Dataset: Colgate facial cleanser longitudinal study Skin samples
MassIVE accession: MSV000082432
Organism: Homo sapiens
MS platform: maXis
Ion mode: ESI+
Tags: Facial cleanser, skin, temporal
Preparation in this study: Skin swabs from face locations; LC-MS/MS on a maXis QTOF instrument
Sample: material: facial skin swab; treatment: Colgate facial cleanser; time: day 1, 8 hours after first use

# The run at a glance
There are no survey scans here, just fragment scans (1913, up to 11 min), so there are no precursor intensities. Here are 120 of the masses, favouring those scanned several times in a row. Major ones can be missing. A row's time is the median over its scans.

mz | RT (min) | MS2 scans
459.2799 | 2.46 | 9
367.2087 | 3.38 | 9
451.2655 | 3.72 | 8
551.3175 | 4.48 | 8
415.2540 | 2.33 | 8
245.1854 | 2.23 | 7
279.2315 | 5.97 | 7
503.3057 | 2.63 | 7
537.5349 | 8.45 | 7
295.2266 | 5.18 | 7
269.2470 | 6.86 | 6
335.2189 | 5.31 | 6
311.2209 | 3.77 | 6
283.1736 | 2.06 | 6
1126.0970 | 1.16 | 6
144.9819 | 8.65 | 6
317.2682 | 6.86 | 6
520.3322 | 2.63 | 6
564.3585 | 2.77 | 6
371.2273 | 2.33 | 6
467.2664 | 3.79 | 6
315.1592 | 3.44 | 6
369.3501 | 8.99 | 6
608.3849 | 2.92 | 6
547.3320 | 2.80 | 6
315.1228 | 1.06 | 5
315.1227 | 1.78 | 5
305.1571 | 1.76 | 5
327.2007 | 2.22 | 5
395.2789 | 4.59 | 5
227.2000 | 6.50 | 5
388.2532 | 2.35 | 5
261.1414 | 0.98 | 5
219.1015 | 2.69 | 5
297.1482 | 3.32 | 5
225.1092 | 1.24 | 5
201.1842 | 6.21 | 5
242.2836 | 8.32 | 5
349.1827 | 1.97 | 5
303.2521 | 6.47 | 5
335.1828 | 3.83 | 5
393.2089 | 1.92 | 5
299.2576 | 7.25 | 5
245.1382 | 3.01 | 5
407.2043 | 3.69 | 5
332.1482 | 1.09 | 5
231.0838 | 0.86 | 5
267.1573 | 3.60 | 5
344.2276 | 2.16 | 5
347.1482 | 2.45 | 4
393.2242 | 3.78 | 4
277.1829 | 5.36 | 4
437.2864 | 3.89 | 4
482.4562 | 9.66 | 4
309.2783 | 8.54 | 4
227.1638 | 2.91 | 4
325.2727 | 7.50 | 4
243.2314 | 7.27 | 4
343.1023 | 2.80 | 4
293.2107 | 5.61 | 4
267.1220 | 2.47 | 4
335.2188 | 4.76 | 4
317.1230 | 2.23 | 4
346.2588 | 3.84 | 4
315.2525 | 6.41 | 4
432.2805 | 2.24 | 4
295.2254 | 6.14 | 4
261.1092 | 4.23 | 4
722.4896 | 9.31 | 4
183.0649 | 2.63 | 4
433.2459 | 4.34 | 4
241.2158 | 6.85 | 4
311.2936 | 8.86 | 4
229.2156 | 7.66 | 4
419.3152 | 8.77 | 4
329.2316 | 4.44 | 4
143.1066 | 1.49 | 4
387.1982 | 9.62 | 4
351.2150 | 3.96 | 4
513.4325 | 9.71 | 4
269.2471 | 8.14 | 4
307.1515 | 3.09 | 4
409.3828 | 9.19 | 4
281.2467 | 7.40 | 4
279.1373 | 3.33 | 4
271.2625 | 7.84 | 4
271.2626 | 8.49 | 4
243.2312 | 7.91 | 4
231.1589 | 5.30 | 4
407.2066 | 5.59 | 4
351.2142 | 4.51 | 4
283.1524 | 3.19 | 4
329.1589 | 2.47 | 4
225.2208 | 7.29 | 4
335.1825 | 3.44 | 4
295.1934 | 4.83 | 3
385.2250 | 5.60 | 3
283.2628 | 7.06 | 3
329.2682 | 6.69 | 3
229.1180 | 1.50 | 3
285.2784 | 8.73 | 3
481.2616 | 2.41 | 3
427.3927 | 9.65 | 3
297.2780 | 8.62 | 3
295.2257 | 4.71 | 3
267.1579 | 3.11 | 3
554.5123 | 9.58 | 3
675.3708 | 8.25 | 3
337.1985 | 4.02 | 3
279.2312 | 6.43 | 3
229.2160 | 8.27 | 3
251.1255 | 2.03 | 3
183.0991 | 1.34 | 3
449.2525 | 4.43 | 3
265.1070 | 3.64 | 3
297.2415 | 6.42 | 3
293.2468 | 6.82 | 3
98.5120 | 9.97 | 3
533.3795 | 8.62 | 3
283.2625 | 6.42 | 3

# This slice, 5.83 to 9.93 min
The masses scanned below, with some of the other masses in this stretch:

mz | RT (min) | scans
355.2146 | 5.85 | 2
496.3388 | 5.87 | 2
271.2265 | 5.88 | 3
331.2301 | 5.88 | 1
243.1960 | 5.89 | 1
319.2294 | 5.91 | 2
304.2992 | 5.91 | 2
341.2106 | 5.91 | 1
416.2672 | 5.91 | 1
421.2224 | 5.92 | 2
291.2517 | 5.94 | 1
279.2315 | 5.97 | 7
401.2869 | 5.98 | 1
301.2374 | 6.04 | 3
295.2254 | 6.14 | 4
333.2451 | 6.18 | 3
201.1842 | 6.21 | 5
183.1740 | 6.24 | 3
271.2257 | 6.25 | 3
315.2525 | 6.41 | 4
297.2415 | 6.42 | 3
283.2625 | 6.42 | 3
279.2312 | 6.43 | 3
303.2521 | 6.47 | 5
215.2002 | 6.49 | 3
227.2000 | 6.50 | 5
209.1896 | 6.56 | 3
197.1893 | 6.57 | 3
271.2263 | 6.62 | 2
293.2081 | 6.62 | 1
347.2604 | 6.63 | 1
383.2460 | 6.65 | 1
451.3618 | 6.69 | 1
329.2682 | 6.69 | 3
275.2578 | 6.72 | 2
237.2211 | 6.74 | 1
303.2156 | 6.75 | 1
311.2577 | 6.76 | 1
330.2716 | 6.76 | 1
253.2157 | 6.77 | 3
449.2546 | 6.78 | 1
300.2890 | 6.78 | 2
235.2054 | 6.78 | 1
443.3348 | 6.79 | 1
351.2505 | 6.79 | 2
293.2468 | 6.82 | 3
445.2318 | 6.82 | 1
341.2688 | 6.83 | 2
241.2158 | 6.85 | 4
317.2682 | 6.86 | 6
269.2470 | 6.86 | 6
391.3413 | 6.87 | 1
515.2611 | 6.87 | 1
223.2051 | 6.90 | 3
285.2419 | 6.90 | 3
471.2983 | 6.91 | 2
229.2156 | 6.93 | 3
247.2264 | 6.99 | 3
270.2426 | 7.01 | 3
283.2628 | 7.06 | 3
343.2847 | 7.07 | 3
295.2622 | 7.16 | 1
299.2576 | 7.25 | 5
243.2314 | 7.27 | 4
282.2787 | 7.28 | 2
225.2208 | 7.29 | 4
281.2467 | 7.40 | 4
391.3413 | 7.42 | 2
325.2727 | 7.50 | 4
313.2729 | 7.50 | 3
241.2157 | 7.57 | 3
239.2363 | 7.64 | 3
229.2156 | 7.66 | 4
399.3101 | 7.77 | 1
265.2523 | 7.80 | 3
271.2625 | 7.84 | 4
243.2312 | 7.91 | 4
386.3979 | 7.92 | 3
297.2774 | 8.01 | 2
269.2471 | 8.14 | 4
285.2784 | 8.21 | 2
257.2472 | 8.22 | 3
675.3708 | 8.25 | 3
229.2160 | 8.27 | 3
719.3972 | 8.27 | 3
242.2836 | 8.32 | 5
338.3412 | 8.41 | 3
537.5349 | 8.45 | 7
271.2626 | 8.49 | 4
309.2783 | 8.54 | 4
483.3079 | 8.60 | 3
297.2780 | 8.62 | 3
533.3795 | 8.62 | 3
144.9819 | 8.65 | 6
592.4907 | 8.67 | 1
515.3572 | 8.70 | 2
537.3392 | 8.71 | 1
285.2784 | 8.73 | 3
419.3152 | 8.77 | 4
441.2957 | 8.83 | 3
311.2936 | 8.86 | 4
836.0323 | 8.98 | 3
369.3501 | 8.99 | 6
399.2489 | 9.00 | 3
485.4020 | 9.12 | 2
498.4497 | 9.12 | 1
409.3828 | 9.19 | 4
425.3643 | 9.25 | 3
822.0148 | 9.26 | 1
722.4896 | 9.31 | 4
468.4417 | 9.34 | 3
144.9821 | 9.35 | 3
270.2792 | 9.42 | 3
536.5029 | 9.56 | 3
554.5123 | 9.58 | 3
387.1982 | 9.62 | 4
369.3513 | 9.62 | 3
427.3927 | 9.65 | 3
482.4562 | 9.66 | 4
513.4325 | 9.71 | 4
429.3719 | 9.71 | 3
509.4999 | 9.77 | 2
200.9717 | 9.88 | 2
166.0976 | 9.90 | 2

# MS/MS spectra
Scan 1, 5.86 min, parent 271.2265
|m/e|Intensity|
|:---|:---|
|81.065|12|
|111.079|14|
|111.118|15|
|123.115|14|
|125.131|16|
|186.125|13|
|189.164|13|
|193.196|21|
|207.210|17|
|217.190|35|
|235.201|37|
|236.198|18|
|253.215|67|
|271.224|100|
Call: Composition C16H31O3+; not identified further.

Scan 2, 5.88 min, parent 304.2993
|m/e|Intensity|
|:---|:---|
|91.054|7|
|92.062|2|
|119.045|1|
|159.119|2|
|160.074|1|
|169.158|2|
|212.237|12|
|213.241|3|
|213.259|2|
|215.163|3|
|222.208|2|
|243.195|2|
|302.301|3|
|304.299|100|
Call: Composition C21H38N+; not identified further.

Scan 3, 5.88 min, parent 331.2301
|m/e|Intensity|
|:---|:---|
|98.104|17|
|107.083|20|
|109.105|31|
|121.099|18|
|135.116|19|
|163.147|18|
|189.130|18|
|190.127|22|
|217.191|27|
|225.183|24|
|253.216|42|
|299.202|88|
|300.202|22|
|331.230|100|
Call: Ion formula probably C18H35O3S+. This scan alone may not settle the call. Much of the strong signal is not assigned to this ion.

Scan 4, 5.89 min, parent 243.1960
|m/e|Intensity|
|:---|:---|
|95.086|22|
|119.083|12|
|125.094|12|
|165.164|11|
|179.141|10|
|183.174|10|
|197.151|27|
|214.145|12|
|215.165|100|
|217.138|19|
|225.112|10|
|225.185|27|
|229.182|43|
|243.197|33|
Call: Ion C14H27O3+, likely [M+H]+ of C14H26O3; structure open. (p = 0.72).
Fragment ions:
95.086 C7H11+
165.164 C12H21+ (C2H6O3 lost)
179.141 C12H19O+
183.174 C12H23O+ (C2H4O2 lost)
215.165 C12H23O3+ (C2H4 lost)
225.185 C14H25O2+ (H2O lost)
243.197 C14H27O3+ precursor
Structure candidates for C14H26O3 [M+H]+, most likely first:
ethyl 11-oxododecanoate, CCOC(=O)CCCCCCCCCC(C)=O (in silico) (10%)
ethyl 8-oxododecanoate, CCCCC(=O)CCCCCCC(=O)OCC (8%)
ethyl 3-oxododecanoate, CCCCCCCCCC(=O)CC(=O)OCC (6%)
ethyl 7-oxododecanoate, CCCCCC(=O)CCCCCC(=O)OCC (5%)
not listed (71%)

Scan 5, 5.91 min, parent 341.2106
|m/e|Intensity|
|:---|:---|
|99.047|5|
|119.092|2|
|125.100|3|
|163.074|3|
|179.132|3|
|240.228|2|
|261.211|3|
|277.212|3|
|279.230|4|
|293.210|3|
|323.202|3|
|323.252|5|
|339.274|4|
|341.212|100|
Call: Ion formula probably C22H29O3+.

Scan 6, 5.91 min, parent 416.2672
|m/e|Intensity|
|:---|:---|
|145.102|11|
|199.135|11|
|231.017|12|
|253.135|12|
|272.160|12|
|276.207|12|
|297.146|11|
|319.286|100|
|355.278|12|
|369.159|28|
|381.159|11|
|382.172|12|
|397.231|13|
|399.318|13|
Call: Composition C18H42NO7S+; not identified further. This scan alone may not settle the call.

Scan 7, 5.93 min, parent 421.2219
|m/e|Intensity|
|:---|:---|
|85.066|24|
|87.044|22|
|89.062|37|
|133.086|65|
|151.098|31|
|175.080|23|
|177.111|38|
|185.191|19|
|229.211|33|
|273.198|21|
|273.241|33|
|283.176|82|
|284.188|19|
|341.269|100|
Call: Ion formula probably C18H38NaO7S+. This scan alone may not settle the call.

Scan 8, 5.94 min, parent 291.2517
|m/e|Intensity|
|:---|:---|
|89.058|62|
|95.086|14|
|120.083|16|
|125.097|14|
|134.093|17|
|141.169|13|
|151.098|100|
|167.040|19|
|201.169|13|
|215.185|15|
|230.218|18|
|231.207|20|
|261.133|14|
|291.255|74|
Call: Composition C16H35O4+; not identified further. This scan alone may not settle the call.

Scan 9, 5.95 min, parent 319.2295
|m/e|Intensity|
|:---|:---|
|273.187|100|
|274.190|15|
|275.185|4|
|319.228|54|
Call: Losses from the precursor: C2H6O to 273.187. Formula candidates: C17H35O3S+ 0.58. If right, neutral C17H34O3S, [M+H]+. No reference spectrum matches.

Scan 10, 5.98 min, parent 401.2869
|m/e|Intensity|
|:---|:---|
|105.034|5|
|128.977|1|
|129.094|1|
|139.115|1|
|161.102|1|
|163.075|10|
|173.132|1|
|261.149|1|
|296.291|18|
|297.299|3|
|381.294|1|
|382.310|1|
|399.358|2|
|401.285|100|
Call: Ion formula probably C20H42NaO6+. Another ion of the same compound would help confirm this.

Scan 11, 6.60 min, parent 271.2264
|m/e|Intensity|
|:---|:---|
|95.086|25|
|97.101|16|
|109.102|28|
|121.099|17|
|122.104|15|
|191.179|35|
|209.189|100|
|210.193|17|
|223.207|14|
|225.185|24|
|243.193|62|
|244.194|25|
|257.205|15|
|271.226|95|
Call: Ion formula probably C16H31O3+. (p = 0.50).
Fragment ions:
95.086 C7H11+
97.101 C7H13+
191.179 C14H23+
209.189 C14H25O+ (C2H6O2 lost)
223.207 C15H27O+ (CH4O2 lost)
225.185 C14H25O2+ (C2H6O lost)
271.226 C16H31O3+ precursor

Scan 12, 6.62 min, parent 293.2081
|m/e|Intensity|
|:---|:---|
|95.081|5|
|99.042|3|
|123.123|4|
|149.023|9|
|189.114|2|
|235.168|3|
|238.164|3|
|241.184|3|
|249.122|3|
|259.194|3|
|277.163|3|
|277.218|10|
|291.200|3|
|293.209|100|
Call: Composition C16H30NaO3+; not identified further. Another ion of the same compound would help confirm this.

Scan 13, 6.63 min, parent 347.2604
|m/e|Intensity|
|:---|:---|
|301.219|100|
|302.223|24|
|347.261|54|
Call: Losses from the precursor: C2H6O to 301.219. Formula candidates: C19H39O3S+ 0.27. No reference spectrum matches.

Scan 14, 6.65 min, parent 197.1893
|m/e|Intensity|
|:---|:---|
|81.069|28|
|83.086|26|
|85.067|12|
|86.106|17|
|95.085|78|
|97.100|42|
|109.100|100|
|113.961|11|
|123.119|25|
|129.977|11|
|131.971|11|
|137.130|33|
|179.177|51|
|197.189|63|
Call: Ion C13H25O+, likely [M+H-H2O]+ of C13H26O2; structure open. This scan alone may not settle the call. (p = 0.70).
Fragment ions:
81.069 C6H9+
83.086 C6H11+
95.085 C7H11+
97.100 C7H13+
109.100 C8H13+ (C5H12O lost)
197.189 C13H25O+ precursor
Structure candidates for C13H26O2 [M+H-H2O]+, most likely first:
Tridecanoic acid, CCCCCCCCCCCCC(=O)O (26%)
not listed (74%)

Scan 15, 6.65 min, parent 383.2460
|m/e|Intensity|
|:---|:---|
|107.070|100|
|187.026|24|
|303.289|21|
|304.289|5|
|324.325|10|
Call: [M+H]+ of C18H38O6S; probably 2-(2-tetradecoxyethoxy)ethyl hydrogen sulfate, CCCCCCCCCCCCCCOCCOCCOS(=O)(=O)O or a near isomer. (p = 0.75).
Fragment ions:
107.070 C4H11O3+
187.026 C4H11O6S+
303.289 C18H39O3+ (SO3 lost)

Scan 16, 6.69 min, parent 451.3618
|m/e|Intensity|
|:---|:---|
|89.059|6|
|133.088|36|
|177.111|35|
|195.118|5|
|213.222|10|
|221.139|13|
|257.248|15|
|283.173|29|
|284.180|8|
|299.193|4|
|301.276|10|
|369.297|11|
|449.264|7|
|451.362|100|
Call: Ion C24H51O7+, likely [M+H]+ of C24H50O7; structure open. (p = 0.92). Likely class: Organooxygen compounds.
Fragment ions:
213.222 C14H29O+
257.248 C16H33O2+
283.173 C12H27O7+
369.297 C22H41O4+
451.362 C24H51O7+ precursor
Structure candidates for C24H50O7 [M+H]+, most likely first:
Hexaethylene glycol monododecyl ether, CCCCCCCCCCCCOCCOCCOCCOCCOCCOCCO (38%)
CCCCCCCCOCCOCCOCCOCCOCCOCCCCCCO (6%)
CCCCCCCOCCOCCOCCOCCOCCOCCOCCCCC (4%)
CCCCCCOCCOCCOCCOCCOCCOCCOCCCCCC (4%)
CCCCCCCCCCCCC(O)COCCOCCOCCOCCOCCO (3%)
not listed (45%)

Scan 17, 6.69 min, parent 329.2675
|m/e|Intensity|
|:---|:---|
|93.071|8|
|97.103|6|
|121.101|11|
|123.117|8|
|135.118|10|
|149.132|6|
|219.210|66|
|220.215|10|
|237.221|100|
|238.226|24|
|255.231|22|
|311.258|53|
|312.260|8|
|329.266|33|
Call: Probably MG 16:1, C19H36O4, as [M+H]+. (p = 0.77).
Fragment ions:
93.071 C7H9+
121.101 C9H13+
123.117 C9H15+
135.118 C10H15+
149.132 C11H17+
219.210 C16H27+
237.221 C16H29O+ (C3H8O3 lost)
255.231 C16H31O2+ (C3H6O2 lost)
311.258 C19H35O3+ (H2O lost)
329.266 C19H37O4+ precursor

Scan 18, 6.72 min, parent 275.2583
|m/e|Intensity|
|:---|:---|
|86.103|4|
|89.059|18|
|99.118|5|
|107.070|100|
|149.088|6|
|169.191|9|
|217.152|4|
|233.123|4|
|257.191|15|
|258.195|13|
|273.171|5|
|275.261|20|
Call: Ion C16H35O3+, likely [M+H]+ of C16H34O3; structure open. (p = 0.83). Likely class: Organooxygen compounds. This scan alone may not settle the call.
Fragment ions:
99.118 C7H15+
107.070 C4H11O3+
Structure candidates for C16H34O3 [M+H]+, most likely first:
2-(2-dodecoxyethoxy)ethanol, CCCCCCCCCCCCOCCOCCO (37%)
not listed (63%)

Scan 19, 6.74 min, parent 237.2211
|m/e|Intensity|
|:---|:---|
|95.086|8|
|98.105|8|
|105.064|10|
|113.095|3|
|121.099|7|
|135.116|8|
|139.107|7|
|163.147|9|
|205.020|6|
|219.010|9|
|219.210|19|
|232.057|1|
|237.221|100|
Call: Composition C16H29O+; not identified further.

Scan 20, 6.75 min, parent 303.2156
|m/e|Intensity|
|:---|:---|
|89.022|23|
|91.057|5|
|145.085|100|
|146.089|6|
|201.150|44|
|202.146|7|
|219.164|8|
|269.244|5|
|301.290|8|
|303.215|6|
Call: Ion formula probably C16H31O5+. This scan alone may not settle the call. (p = 0.70).
Fragment ions:
89.022 C3H5O3+
145.085 C7H13O3+
303.215 C16H31O5+ precursor

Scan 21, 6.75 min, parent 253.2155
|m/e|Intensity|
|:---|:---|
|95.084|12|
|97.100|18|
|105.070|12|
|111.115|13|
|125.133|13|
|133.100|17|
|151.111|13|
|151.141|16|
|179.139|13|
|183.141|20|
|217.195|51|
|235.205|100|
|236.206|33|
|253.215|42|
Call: Composition C16H29O2+; not identified further. This scan alone may not settle the call. (p = 0.98).
Fragment ions:
97.100 C7H13+
105.070 C8H9+
125.133 C9H17+
133.100 C10H13+
151.111 C10H15O+
217.195 C16H25+ (2 H2O lost)
235.205 C16H27O+ (H2O lost)
253.215 C16H29O2+ precursor

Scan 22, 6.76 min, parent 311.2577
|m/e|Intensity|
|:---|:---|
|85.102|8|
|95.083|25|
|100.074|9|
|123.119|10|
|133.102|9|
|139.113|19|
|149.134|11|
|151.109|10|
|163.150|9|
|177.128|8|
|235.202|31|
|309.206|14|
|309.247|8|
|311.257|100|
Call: Ion formula probably C19H35O3+.

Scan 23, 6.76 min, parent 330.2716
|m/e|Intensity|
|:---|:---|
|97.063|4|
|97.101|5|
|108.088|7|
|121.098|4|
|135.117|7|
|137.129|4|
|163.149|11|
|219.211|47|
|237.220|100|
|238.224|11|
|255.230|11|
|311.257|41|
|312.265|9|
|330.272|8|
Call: A weak lead: MG 16:1, C19H36O4, [M+H]+. The selected precursor is its M+1 isotope peak. (p = 0.55)

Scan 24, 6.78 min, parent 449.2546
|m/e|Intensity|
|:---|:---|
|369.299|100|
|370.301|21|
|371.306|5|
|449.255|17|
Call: [M+Na]+ of C20H42O7S; probably 2-[2-(2-tetradecoxyethoxy)ethoxy]ethyl hydrogen sulfate, CCCCCCCCCCCCCCOCCOCCOCCOS(=O)(=O)O or a near isomer. (p = 0.79). Likely class: Organic sulfuric acids and derivatives.
Fragment ions:
369.299 C20H42NaO4+ (SO3 lost)
449.255 C20H42NaO7S+ precursor

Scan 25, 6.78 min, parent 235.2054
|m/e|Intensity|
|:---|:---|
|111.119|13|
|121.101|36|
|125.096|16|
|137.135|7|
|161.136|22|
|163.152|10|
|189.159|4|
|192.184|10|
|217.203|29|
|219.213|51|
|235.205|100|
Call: Ion formula probably C16H27O+. This scan alone may not settle the call.

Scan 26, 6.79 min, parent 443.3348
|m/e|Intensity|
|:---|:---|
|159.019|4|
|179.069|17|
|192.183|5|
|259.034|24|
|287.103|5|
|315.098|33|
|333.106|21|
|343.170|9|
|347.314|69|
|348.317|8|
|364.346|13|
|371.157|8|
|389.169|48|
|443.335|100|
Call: Ion formula probably C23H48NaO6+. Another ion of the same compound would help confirm this.

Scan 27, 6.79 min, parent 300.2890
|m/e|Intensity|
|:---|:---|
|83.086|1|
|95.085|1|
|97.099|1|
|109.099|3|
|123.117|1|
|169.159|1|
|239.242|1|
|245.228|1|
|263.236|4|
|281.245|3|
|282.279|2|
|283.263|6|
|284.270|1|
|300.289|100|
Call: Tentatively Palmitoylethanolamide, CCCCCCCCCCCCCCCC(=O)NCCO or a related isomer (C18H37NO2, [M+H]+). (p = 0.65).
Fragment ions:
83.086 C6H11+
95.085 C7H11+
123.117 C9H15+
169.159 C11H21O+
282.279 C18H36NO+ (H2O lost)
283.263 C18H35O2+ (NH3 lost)
300.289 C18H38NO2+ precursor
Structure candidates for C18H37NO2 [M+H]+, most likely first:
Palmitoylethanolamide, CCCCCCCCCCCCCCCC(=O)NCCO (33%)
not listed (67%)

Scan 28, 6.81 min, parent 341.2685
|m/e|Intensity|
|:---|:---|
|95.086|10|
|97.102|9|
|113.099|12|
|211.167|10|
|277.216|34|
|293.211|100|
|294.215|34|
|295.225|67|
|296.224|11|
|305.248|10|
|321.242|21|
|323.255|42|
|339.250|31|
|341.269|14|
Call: Ion C20H37O4+, likely [M+H]+ of C20H36O4; structure open. (p = 0.92).
Fragment ions:
95.086 C7H11+
97.102 C7H13+
277.216 C18H29O2+
293.211 C18H29O3+
295.225 C18H31O3+ (C2H6O lost)
305.248 C20H33O2+ (2 H2O lost)
323.255 C20H35O3+ (H2O lost)
341.269 C20H37O4+ precursor

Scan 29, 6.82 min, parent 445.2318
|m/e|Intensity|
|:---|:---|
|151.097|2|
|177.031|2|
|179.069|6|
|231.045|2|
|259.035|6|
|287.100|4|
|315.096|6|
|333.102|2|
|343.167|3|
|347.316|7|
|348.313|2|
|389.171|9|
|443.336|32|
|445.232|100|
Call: Ion formula probably C20H39NaO7P+.

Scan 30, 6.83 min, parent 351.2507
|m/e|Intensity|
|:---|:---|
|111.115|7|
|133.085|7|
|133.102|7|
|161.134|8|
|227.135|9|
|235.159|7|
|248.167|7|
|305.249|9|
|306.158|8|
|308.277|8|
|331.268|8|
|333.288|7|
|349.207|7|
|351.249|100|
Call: Composition C19H36NaO4+; not identified further. Another ion of the same compound would help confirm this.

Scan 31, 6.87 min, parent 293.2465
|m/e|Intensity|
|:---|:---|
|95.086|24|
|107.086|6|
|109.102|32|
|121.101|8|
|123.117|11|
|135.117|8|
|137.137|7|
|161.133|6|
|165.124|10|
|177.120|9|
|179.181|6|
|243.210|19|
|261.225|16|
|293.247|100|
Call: Composition C19H33O2+; not identified further. (p = 0.99).
Fragment ions:
95.086 C7H11+
107.086 C8H11+
109.102 C8H13+
121.101 C9H13+
123.117 C9H15+
135.117 C10H15+
161.133 C12H17+
243.210 C18H27+
293.247 C19H33O2+ precursor

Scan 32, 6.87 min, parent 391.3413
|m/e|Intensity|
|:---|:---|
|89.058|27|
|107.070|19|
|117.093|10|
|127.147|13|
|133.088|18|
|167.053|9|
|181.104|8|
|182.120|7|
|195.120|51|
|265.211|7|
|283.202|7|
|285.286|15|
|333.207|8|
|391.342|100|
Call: Ion formula probably C22H47O5+. This scan alone may not settle the call.

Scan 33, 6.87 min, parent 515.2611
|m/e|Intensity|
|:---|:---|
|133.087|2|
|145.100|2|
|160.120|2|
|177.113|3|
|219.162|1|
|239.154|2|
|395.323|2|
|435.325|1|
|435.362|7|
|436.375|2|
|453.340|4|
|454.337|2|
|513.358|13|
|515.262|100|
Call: No formula scored well. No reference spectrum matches.

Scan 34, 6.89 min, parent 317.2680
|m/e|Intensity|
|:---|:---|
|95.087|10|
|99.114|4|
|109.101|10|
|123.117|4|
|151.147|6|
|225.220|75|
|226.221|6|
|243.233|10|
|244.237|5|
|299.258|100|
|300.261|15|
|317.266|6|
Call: Probably MG 15:0, C18H36O4, as [M+H]+. (p = 0.80).
Fragment ions:
109.101 C8H13+
123.117 C9H15+
151.147 C11H19+
225.220 C15H29O+ (C3H8O3 lost)
243.233 C15H31O2+ (C3H6O2 lost)
299.258 C18H35O3+ (H2O lost)
317.266 C18H37O4+ precursor

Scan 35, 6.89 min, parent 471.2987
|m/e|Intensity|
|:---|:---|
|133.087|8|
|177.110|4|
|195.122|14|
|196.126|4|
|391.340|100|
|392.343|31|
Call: Tentatively CCCCCCCCCCCCCCOCCOCCOCCOCCOS(=O)(=O)O or a related isomer (C22H46O8S, [M+H]+). (p = 0.69). Likely class: Organic sulfuric acids and derivatives.
Fragment ions:
133.087 C6H13O3+
177.110 C8H17O4+
195.122 C8H19O5+
391.340 C22H47O5+ (SO3 lost)

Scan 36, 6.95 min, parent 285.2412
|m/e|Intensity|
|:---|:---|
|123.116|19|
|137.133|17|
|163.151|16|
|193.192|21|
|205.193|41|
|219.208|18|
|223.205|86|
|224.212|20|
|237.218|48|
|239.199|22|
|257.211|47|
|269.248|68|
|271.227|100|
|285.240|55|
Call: Ion formula probably C17H33O3+. (p = 0.66).
Fragment ions:
123.116 C9H15+
137.133 C10H17+
205.193 C15H25+
223.205 C15H27O+ (C2H6O2 lost)
239.199 C15H27O2+ (C2H6O lost)
257.211 C15H29O3+ (C2H4 lost)
271.227 C16H31O3+ (CH2 lost)
285.240 C17H33O3+ precursor

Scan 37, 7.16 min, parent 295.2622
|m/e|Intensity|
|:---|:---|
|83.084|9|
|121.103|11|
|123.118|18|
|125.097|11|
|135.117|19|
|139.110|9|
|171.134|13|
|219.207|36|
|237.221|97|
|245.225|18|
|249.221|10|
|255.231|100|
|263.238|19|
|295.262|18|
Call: Composition C19H35O2+; not identified further. (p = 1.00).
Fragment ions:
125.097 C8H13O+
135.117 C10H15+
139.110 C9H15O+
237.221 C16H29O+ (C3H6O lost)
245.225 C18H29+
249.221 C17H29O+ (C2H6O lost)
255.231 C16H31O2+ (C3H4 lost)
263.238 C18H31O+ (CH4O lost)
295.262 C19H35O2+ precursor

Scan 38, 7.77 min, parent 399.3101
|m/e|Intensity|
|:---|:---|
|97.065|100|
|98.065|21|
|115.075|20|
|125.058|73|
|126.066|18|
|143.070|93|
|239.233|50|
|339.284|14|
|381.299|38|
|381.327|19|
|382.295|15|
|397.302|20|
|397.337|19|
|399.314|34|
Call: Composition C23H43O5+; not identified further. (p = 0.98).
Fragment ions:
97.065 C6H9O+
115.075 C6H11O2+
125.058 C7H9O2+
143.070 C7H11O3+
381.299 C23H41O4+ (H2O lost)
399.314 C23H43O5+ precursor

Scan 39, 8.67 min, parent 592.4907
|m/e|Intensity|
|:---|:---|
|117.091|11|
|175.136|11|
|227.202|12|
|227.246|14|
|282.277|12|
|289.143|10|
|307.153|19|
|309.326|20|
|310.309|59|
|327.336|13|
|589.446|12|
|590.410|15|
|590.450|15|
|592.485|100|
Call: Ion formula probably C34H67NNaO5+. Another ion of the same compound would help confirm this.

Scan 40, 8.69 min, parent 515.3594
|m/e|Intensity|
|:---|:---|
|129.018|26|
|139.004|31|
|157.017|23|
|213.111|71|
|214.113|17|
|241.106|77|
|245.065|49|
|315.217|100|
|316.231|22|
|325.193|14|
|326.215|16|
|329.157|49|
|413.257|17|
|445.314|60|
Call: [M+H]+ of C28H50O8, probably Butyryl trihexyl citrate, CCCCCCOC(=O)CC(CC(=O)OCCCCCC)(OC(=O)CCC)C(=O)OCCCCCC. (p = 0.80). Likely class: Carboxylic acids and derivatives.
Fragment ions:
129.018 C5H5O4+
213.111 C11H17O4+
241.106 C12H17O5+
245.065 C10H13O7+
315.217 C17H31O5+
329.157 C16H25O7+
445.314 C24H45O7+ (C4H6O lost)
Structure candidates for C28H50O8 [M+H]+, most likely first:
Butyryl trihexyl citrate, CCCCCCOC(=O)CC(CC(=O)OCCCCCC)(OC(=O)CCC)C(=O)OCCCCCC (80%)
not listed (20%)

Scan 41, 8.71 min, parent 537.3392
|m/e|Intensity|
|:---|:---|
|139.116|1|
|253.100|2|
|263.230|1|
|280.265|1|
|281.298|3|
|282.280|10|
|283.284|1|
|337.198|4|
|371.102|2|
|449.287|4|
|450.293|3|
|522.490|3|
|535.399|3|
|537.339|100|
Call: Elutes with scan 40, and together they fit one molecule, C28H50O8, as [M+H]+ there and [M+Na]+ here. The ion is then C28H50NaO8+.

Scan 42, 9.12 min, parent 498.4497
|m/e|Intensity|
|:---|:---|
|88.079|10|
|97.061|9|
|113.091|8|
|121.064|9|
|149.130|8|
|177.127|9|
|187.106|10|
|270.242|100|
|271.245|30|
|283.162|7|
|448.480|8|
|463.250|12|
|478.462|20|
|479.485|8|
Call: Composition C30H60NO4+; not identified further. (p = 0.97).
Fragment ions:
121.064 C8H9O+
177.127 C12H17O+
270.242 C16H32NO2+

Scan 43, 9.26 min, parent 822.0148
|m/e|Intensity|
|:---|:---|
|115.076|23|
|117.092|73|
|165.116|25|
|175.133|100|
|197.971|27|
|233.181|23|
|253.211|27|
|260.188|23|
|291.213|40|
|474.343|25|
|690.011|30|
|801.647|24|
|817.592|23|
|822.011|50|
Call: By mass alone: 117.092 C6H13O2+, 115.076 C6H11O2+. No formula scored well. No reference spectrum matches.

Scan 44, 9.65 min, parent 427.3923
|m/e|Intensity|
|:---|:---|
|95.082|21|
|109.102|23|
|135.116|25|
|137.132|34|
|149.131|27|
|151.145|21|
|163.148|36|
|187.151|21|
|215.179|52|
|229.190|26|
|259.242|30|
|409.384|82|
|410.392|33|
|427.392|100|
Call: Composition C30H51O+; not identified further. (p = 1.00).
Fragment ions:
109.102 C8H13+
135.116 C10H15+
137.132 C10H17+
149.131 C11H17+
163.148 C12H19+
215.179 C16H23+
259.242 C19H31+
409.384 C30H49+ (H2O lost)
427.392 C30H51O+ precursor

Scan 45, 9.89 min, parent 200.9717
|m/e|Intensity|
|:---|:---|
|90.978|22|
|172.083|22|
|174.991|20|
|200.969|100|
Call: Ion formula probably C9H3ClNaO2+.

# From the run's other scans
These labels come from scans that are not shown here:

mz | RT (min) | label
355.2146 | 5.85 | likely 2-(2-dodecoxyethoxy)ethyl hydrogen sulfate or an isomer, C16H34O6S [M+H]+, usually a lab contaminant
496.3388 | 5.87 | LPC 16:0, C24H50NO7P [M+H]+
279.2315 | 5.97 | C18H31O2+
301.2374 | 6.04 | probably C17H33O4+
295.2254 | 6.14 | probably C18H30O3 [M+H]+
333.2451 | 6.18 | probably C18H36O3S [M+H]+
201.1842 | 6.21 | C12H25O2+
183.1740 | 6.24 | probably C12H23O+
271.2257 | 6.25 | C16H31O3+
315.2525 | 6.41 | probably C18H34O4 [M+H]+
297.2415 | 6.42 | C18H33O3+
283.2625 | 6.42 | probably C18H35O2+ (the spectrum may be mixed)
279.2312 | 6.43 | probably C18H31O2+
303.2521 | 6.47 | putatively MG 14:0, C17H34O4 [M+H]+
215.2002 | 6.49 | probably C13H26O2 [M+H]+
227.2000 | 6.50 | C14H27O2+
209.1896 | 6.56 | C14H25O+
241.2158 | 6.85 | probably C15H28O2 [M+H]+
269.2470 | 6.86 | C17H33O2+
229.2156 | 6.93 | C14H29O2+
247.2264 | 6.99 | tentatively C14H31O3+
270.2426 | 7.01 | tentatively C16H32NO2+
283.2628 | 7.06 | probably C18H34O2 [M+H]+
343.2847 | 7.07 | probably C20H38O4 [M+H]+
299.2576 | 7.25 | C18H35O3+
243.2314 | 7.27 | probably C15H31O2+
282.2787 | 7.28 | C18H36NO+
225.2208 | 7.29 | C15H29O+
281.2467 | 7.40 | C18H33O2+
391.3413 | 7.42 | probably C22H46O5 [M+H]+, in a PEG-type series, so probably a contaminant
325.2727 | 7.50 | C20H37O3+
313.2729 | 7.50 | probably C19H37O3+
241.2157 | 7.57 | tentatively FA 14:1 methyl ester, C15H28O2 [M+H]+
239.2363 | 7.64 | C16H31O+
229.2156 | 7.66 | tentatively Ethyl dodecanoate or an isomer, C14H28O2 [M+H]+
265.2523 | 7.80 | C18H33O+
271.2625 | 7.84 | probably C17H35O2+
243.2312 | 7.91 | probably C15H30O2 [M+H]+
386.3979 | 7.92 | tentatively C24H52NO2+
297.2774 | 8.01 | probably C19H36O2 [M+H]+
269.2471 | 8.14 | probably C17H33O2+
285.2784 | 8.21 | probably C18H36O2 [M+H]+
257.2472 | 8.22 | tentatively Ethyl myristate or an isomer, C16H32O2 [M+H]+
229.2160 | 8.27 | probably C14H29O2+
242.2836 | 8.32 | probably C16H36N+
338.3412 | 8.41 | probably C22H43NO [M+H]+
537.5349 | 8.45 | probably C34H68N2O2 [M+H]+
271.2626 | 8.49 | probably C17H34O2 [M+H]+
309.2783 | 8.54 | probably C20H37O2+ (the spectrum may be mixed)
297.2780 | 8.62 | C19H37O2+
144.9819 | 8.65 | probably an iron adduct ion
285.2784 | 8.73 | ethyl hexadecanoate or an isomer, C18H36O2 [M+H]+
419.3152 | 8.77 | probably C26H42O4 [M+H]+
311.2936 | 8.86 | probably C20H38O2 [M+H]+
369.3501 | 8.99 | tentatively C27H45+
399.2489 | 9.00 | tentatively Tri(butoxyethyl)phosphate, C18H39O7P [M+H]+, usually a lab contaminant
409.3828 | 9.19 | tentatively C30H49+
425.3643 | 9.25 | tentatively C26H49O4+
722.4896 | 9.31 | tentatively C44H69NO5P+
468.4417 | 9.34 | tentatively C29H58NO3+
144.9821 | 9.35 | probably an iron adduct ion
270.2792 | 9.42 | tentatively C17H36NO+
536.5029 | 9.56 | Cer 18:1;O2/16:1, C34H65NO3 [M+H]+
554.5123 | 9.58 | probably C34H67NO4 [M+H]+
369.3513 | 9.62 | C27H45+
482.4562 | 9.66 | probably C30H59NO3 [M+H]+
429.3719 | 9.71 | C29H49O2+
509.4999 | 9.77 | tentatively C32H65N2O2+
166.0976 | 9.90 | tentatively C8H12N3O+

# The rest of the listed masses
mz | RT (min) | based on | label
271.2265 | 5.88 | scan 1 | probably C16H31O3+
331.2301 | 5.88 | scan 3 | tentatively C18H35O3S+ (the spectrum may be mixed)
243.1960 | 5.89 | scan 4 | probably C14H26O3 [M+H]+
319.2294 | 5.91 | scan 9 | no label
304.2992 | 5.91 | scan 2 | probably C21H38N+
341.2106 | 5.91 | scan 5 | tentatively C22H29O3+
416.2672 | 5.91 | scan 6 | probably C18H42NO7S+
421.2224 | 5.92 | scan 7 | tentatively C18H38NaO7S+
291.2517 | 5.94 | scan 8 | probably C16H35O4+
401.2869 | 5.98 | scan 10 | tentatively C20H42NaO6+
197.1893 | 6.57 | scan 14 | probably C13H26O2 [M+H-H2O]+
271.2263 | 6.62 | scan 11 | tentatively C16H31O3+
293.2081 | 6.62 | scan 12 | probably C16H30NaO3+
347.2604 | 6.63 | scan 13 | no label
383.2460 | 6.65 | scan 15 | likely 2-(2-tetradecoxyethoxy)ethyl hydrogen sulfate or an isomer, C18H38O6S [M+H]+, usually a lab contaminant
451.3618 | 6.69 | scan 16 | probably C24H50O7 [M+H]+
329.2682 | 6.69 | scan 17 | likely MG 16:1, C19H36O4 [M+H]+
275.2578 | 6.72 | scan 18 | probably C16H34O3 [M+H]+
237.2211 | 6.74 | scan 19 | probably C16H29O+
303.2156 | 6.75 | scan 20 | tentatively C16H31O5+
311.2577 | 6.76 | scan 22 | tentatively C19H35O3+
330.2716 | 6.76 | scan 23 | perhaps an isotope peak of C19H37O4+
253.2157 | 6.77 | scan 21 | probably C16H29O2+
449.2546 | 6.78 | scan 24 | likely 2-[2-(2-tetradecoxyethoxy)ethoxy]ethyl hydrogen sulfate or an isomer, C20H42O7S [M+Na]+, usually a lab contaminant
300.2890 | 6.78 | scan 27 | tentatively Palmitoylethanolamide or an isomer, C18H37NO2 [M+H]+
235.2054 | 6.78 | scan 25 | tentatively C16H27O+
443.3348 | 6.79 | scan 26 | tentatively C23H48NaO6+
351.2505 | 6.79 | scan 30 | probably C19H36NaO4+
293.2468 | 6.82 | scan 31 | C19H33O2+
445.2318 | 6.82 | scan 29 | tentatively C20H39NaO7P+
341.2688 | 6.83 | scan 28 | probably C20H36O4 [M+H]+
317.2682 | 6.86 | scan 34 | likely MG 15:0, C18H36O4 [M+H]+
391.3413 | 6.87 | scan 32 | tentatively C22H47O5+
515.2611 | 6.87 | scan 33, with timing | probably [M+2Na-H]+ of the molecule that gives 471.2983 (tentatively CCCCCCCCCCCCCCOCCOCCOCCOCCOS(=O)(=O)O or an isomer), usually a lab contaminant
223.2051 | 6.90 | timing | probably [M+H-H2O]+ of the molecule that gives 241.2158 (C15H28O2)
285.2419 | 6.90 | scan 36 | tentatively C17H33O3+
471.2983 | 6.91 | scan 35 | tentatively CCCCCCCCCCCCCCOCCOCCOCCOCCOS(=O)(=O)O or an isomer, C22H46O8S [M+H]+, usually a lab contaminant
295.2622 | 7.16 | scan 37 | C19H35O2+
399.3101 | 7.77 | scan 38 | C23H43O5+
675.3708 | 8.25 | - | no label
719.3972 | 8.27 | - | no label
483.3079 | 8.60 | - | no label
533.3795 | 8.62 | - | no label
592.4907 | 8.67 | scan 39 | tentatively C34H67NNaO5+
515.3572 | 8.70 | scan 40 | likely Butyryl trihexyl citrate, C28H50O8 [M+H]+, usually a lab contaminant
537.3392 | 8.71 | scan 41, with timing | probably [M+Na]+ of the molecule that gives 515.3572 (likely Butyryl trihexyl citrate), usually a lab contaminant
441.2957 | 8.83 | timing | probably [M+Na]+ of the molecule that gives 419.3152 (C26H42O4)
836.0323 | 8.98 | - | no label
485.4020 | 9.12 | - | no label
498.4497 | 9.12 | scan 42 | C30H60NO4+
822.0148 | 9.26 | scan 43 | no label
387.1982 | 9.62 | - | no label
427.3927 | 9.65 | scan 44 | C30H51O+
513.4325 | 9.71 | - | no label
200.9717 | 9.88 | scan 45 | tentatively C9H3ClNaO2+

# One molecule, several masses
- At 6.85 min, 2 masses probably come from one molecule, C15H28O2: 241.2158 [M+H]+ and 223.2051 [M+H-H2O]+.
- At 6.91 min, 2 masses probably come from one molecule, tentatively CCCCCCCCCCCCCCOCCOCCOCCOCCOS(=O)(=O)O or an isomer (C22H46O8S), usually a lab contaminant: 471.2983 [M+H]+ and 515.2611 [M+2Na-H]+.
- At 8.70 min, 2 masses probably come from one molecule, likely Butyryl trihexyl citrate (C28H50O8), usually a lab contaminant: 515.3572 [M+H]+ and 537.3392 [M+Na]+.
- At 8.77 min, 2 masses probably come from one molecule, C26H42O4: 419.3152 [M+H]+ and 441.2957 [M+Na]+.